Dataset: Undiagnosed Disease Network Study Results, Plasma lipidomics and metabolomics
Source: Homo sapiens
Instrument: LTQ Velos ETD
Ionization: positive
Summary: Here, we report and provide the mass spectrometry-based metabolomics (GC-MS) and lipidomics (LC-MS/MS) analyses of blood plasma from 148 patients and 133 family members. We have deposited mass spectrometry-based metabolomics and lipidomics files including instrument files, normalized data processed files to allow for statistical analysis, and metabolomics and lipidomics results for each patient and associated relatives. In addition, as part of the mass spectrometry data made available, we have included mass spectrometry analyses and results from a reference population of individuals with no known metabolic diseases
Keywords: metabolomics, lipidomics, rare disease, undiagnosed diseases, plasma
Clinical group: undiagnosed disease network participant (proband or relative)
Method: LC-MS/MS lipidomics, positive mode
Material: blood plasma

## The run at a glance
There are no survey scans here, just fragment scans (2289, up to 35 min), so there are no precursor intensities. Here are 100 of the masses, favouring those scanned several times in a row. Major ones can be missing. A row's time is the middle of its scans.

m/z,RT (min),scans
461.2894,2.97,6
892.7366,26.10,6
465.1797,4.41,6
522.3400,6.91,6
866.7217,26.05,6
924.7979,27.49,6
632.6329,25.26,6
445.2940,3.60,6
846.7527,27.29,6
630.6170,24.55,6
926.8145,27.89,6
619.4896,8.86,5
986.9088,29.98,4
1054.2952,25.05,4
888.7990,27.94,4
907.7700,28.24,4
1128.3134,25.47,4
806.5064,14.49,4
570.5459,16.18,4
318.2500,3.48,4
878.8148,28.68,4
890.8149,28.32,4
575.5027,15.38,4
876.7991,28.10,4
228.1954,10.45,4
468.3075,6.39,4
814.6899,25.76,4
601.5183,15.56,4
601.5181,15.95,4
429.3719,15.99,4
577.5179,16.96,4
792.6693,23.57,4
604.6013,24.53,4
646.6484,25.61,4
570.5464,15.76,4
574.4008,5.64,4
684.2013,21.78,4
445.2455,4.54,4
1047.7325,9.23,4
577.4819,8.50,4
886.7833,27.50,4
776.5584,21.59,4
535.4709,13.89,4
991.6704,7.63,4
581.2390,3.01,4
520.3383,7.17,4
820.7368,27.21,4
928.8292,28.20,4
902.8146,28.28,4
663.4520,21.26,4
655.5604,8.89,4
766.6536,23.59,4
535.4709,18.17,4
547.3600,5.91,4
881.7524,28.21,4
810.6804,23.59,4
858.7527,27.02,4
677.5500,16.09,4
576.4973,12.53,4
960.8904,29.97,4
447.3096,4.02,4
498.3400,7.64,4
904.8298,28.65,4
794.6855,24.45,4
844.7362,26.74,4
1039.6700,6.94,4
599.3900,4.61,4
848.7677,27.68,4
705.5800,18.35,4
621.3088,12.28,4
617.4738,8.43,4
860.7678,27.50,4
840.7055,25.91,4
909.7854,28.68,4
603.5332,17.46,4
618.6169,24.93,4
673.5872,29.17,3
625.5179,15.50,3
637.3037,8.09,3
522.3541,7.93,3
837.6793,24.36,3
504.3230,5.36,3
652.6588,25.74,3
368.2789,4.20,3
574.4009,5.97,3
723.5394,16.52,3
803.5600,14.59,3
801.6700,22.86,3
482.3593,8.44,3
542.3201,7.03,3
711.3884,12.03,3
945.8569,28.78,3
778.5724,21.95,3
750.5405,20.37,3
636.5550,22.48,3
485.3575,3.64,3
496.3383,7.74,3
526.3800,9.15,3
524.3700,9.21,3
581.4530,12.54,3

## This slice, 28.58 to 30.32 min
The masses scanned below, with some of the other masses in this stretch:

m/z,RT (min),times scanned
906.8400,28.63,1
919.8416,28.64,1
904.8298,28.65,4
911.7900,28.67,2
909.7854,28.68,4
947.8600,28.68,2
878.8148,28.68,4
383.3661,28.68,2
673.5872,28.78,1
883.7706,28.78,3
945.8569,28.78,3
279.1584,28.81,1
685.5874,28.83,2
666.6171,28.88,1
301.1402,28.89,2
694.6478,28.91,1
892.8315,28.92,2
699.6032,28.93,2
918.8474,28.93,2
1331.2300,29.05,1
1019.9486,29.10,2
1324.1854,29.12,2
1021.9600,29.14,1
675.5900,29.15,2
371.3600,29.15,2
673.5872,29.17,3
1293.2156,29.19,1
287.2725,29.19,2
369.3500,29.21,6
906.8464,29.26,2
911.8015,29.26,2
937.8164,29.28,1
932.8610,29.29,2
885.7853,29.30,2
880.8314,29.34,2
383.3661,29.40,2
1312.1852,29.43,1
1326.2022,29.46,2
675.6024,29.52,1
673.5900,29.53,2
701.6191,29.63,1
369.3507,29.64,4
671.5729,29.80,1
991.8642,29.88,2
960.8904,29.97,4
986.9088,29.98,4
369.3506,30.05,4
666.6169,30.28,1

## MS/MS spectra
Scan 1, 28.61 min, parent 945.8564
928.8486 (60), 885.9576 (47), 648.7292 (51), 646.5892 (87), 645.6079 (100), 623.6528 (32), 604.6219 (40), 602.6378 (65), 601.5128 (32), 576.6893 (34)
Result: Ion formula probably C59H113N2O6+. This ion alone may not settle the call.

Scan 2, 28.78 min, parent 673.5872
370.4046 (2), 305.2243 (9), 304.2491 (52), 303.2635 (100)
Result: The ion is C45H78NaO2+. This scan alone may not settle the call.

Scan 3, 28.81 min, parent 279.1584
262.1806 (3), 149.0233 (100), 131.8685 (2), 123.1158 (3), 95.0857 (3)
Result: Tentatively Dibutyl phthalate, CCCCOC(=O)c1ccccc1C(=O)OCCCC or a related isomer (C16H22O4, [M+H]+). Class: Benzene and substituted derivatives.
Peak formulas, by exact mass: m/z 149.0233 C8H5O3+

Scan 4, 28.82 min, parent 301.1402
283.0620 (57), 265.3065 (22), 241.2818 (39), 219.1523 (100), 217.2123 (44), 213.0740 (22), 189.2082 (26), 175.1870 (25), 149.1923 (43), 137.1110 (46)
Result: Ion formula probably C16H22NaO4+. This scan alone may not settle the call. Much of the strong signal is not assigned to this ion.

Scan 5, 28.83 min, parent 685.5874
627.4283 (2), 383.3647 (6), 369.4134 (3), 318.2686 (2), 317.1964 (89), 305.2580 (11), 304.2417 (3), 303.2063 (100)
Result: The ion is C46H78NaO2+. This scan alone may not settle the call.

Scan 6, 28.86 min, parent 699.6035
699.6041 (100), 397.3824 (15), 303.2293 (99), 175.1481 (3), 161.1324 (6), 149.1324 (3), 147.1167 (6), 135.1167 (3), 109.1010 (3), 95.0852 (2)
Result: Likely SE 29:1/18:2, CCCCCC=CCC=CCCCCCCCC(=O)OC1CCC2(C)C(=CCC3C2CCC2(C)C(C(C)CCC(CC)C(C)C)CCC32)C1 or a close isomer (C47H80O2, [M+Na]+). Class: Steroids and steroid derivatives.
Peak formulas, by exact mass: m/z 699.6041 C47H80NaO2+ (precursor) | m/z 397.3824 C29H49+ | m/z 303.2293 C18H32NaO2+ | m/z 161.1324 C12H17+ | m/z 147.1167 C11H15+

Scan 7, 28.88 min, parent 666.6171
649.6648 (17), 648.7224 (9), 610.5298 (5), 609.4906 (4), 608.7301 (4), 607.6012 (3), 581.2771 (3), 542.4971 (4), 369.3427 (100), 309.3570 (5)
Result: The ion is C45H80NO2+. This scan alone may not settle the call. Much of the strong signal is not assigned to this ion.

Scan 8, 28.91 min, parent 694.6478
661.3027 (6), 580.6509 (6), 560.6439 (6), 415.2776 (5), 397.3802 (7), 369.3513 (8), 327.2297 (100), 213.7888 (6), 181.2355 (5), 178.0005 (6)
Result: Appears at about the same time as scan 6, and the two masses fit one molecule, C47H80O2, as [M+Na]+ there and [M+NH4]+ here. So this ion is probably C47H84NO2+.

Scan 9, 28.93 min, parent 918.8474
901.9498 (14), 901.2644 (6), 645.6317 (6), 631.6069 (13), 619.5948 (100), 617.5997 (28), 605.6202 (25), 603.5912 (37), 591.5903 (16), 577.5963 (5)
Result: Ion formula probably C58H112NO6+.

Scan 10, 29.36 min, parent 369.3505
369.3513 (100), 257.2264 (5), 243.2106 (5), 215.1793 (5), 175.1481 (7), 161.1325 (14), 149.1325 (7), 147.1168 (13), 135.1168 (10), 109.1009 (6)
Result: The ion is C27H45+. Class: Steroids and steroid derivatives.
Peak formulas, by exact mass: m/z 369.3513 C27H45+ (precursor) | m/z 257.2264 C19H29+ | m/z 243.2106 C18H27+ | m/z 215.1793 C16H23+ | m/z 175.1481 C13H19+ | m/z 161.1325 C12H17+ | m/z 149.1325 C11H17+ | m/z 147.1168 C11H15+ | m/z 135.1168 C10H15+ | m/z 109.1009 C8H13+

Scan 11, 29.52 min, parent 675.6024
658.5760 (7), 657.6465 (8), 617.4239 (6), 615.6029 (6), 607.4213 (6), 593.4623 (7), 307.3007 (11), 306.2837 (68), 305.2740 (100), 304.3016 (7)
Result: Ion formula probably C42H79N2O4+.

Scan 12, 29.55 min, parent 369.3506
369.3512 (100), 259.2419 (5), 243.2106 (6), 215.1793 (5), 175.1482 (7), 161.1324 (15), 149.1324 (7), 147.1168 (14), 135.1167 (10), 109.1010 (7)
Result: The ion is C27H45+. Class: Steroids and steroid derivatives.
Peak formulas, by exact mass: m/z 369.3512 C27H45+ (precursor) | m/z 259.2419 C19H31+ | m/z 243.2106 C18H27+ | m/z 215.1793 C16H23+ | m/z 175.1482 C13H19+ | m/z 161.1324 C12H17+ | m/z 149.1324 C11H17+ | m/z 147.1168 C11H15+ | m/z 135.1167 C10H15+ | m/z 109.1010 C8H13+

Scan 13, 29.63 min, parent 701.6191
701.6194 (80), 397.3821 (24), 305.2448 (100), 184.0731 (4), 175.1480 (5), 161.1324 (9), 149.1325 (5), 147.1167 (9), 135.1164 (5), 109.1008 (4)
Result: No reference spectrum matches. Tentative formulas, best first: C47H82NaO2+ 0.13. Small ions: 161.1324 C12H17+, 149.1325 C11H17+, 147.1167 C11H15+.

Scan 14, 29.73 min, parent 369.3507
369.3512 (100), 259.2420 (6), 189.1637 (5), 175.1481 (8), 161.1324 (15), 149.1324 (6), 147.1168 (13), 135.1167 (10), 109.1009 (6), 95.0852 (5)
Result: The ion is C27H45+. Class: Steroids and steroid derivatives.
Peak formulas, by exact mass: m/z 369.3512 C27H45+ (precursor) | m/z 259.2420 C19H31+ | m/z 189.1637 C14H21+ | m/z 175.1481 C13H19+ | m/z 161.1324 C12H17+ | m/z 149.1324 C11H17+ | m/z 147.1168 C11H15+ | m/z 135.1167 C10H15+ | m/z 109.1009 C8H13+ | m/z 95.0852 C7H11+

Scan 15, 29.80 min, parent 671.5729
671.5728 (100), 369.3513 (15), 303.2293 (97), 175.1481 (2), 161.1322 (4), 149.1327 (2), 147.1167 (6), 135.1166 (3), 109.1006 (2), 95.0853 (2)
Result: [M+Na]+ of C45H76O2. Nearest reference: CE 18:2; the fit is partial. Class: cholesteryl ester.
Peak formulas, by exact mass: m/z 671.5728 C45H76NaO2+ (precursor) | m/z 369.3513 C27H45+ | m/z 303.2293 C18H32NaO2+ | m/z 161.1322 C12H17+

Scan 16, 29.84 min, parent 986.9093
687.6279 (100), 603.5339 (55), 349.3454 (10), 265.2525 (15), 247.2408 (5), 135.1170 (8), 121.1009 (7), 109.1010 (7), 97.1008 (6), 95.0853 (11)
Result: [M+NH4]+ of TG 60:3, C63H116O6 (rule-based lipid annotation).
Peak formulas, by exact mass: m/z 687.6279 C45H83O4+ | m/z 603.5339 C39H71O4+ | m/z 349.3454 C24H45O+ | m/z 265.2525 C18H33O+ | m/z 135.1170 C10H15+ | m/z 121.1009 C9H13+ | m/z 109.1010 C8H13+ | m/z 97.1008 C7H13+ | m/z 95.0853 C7H11+

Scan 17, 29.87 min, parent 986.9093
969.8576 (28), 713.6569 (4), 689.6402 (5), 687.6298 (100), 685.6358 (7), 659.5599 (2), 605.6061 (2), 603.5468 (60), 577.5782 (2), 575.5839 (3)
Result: Ion formula probably C63H120NO6+.
Peak formulas, by exact mass: m/z 687.6298 C45H83O4+

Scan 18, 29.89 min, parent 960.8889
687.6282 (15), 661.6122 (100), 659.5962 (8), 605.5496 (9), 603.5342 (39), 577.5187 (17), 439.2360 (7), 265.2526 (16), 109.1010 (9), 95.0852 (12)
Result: Level 3: TG 58:2 | C61H114O6 | [M+NH4]+.
Peak formulas, by exact mass: m/z 687.6282 C45H83O4+ | m/z 661.6122 C43H81O4+ | m/z 659.5962 C43H79O4+ | m/z 605.5496 C39H73O4+ | m/z 603.5342 C39H71O4+ | m/z 577.5187 C37H69O4+ | m/z 265.2526 C18H33O+ | m/z 109.1010 C8H13+ | m/z 95.0852 C7H11+

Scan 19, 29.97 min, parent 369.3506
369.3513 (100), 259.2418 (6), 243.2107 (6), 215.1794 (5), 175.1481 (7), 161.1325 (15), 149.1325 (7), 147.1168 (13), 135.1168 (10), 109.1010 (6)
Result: The ion is C27H45+. Class: Steroids and steroid derivatives.
Peak formulas, by exact mass: m/z 369.3513 C27H45+ (precursor) | m/z 259.2418 C19H31+ | m/z 243.2107 C18H27+ | m/z 215.1794 C16H23+ | m/z 175.1481 C13H19+ | m/z 161.1325 C12H17+ | m/z 149.1325 C11H17+ | m/z 147.1168 C11H15+ | m/z 135.1168 C10H15+ | m/z 109.1010 C8H13+

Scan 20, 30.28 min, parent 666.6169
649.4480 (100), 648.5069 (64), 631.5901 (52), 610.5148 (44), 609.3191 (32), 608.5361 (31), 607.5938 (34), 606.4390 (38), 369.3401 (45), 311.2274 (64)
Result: Ion formula probably C45H80NO2+. This ion alone may not settle the call. Much of the strong signal is not assigned to this ion.

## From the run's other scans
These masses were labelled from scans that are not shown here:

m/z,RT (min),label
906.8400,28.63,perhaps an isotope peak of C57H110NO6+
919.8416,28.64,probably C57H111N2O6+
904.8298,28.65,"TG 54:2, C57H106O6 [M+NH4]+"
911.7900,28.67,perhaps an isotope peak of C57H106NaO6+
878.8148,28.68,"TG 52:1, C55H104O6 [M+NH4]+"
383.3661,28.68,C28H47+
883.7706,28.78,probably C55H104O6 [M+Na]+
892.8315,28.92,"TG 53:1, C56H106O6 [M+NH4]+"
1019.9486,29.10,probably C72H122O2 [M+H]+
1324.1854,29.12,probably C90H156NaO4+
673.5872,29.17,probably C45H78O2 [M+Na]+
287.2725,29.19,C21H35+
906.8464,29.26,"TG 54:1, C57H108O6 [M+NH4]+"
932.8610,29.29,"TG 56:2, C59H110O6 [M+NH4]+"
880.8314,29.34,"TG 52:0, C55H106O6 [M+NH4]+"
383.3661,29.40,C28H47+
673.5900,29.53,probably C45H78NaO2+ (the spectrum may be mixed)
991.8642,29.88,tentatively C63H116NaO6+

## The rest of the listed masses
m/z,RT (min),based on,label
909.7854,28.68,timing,probably [M+Na]+ of the molecule that gives 904.8298 (TG 54:2)
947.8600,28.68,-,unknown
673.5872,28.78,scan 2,probably C45H78NaO2+
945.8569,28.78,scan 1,tentatively C59H113N2O6+
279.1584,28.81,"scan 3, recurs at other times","tentatively Dibutyl phthalate or an isomer, C16H22O4 [M+H]+, usually a lab contaminant (perhaps background, or a peak's tail)"
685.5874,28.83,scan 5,probably C46H78NaO2+
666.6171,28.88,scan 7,probably C45H80NO2+ (the spectrum may be mixed)
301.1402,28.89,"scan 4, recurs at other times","tentatively C16H22NaO4+ (the spectrum may be mixed) (perhaps background, or a peak's tail)"
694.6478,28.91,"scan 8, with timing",probably [M+NH4]+ of the molecule that gives 699.6032 (likely SE 29:1/18:2 or an isomer)
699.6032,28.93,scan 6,"likely SE 29:1/18:2 or an isomer, C47H80O2 [M+Na]+"
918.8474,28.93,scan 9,tentatively C58H112NO6+
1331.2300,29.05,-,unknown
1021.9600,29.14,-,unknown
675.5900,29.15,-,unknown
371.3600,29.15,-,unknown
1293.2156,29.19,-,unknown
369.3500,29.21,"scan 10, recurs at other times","C27H45+ (perhaps background, or a peak's tail)"
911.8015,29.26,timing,probably [M+Na]+ of the molecule that gives 906.8464 (TG 54:1)
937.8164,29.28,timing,probably [M+Na]+ of the molecule that gives 932.8610 (TG 56:2)
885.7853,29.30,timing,probably [M+Na]+ of the molecule that gives 880.8314 (TG 52:0)
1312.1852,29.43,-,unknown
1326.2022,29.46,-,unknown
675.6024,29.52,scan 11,tentatively C42H79N2O4+
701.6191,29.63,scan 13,unknown
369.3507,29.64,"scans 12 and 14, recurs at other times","C27H45+ (perhaps background, or a peak's tail)"
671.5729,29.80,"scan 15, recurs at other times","tentatively CE 18:2 or an isomer, C45H76O2 [M+Na]+ (perhaps background, or a peak's tail)"
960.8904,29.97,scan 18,"TG 58:2, C61H114O6 [M+NH4]+"
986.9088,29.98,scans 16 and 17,"TG 60:3, C63H116O6 [M+NH4]+"
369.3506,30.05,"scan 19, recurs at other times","C27H45+ (perhaps background, or a peak's tail)"
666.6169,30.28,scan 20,tentatively C45H80NO2+ (the spectrum may be mixed)

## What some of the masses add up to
- At 28.65 min, 2 masses probably come from one molecule, TG 54:2 (C57H106O6): 904.8298 [M+NH4]+ and 909.7854 [M+Na]+.
- At 28.93 min, 2 masses probably come from one molecule, likely SE 29:1/18:2 or an isomer (C47H80O2): 699.6032 [M+Na]+ and 694.6478 [M+NH4]+.
- At 29.26 min, 2 masses probably come from one molecule, TG 54:1 (C57H108O6): 906.8464 [M+NH4]+ and 911.8015 [M+Na]+.
- At 29.29 min, 2 masses probably come from one molecule, TG 56:2 (C59H110O6): 932.8610 [M+NH4]+ and 937.8164 [M+Na]+.
- At 29.34 min, 2 masses probably come from one molecule, TG 52:0 (C55H106O6): 880.8314 [M+NH4]+ and 885.7853 [M+Na]+.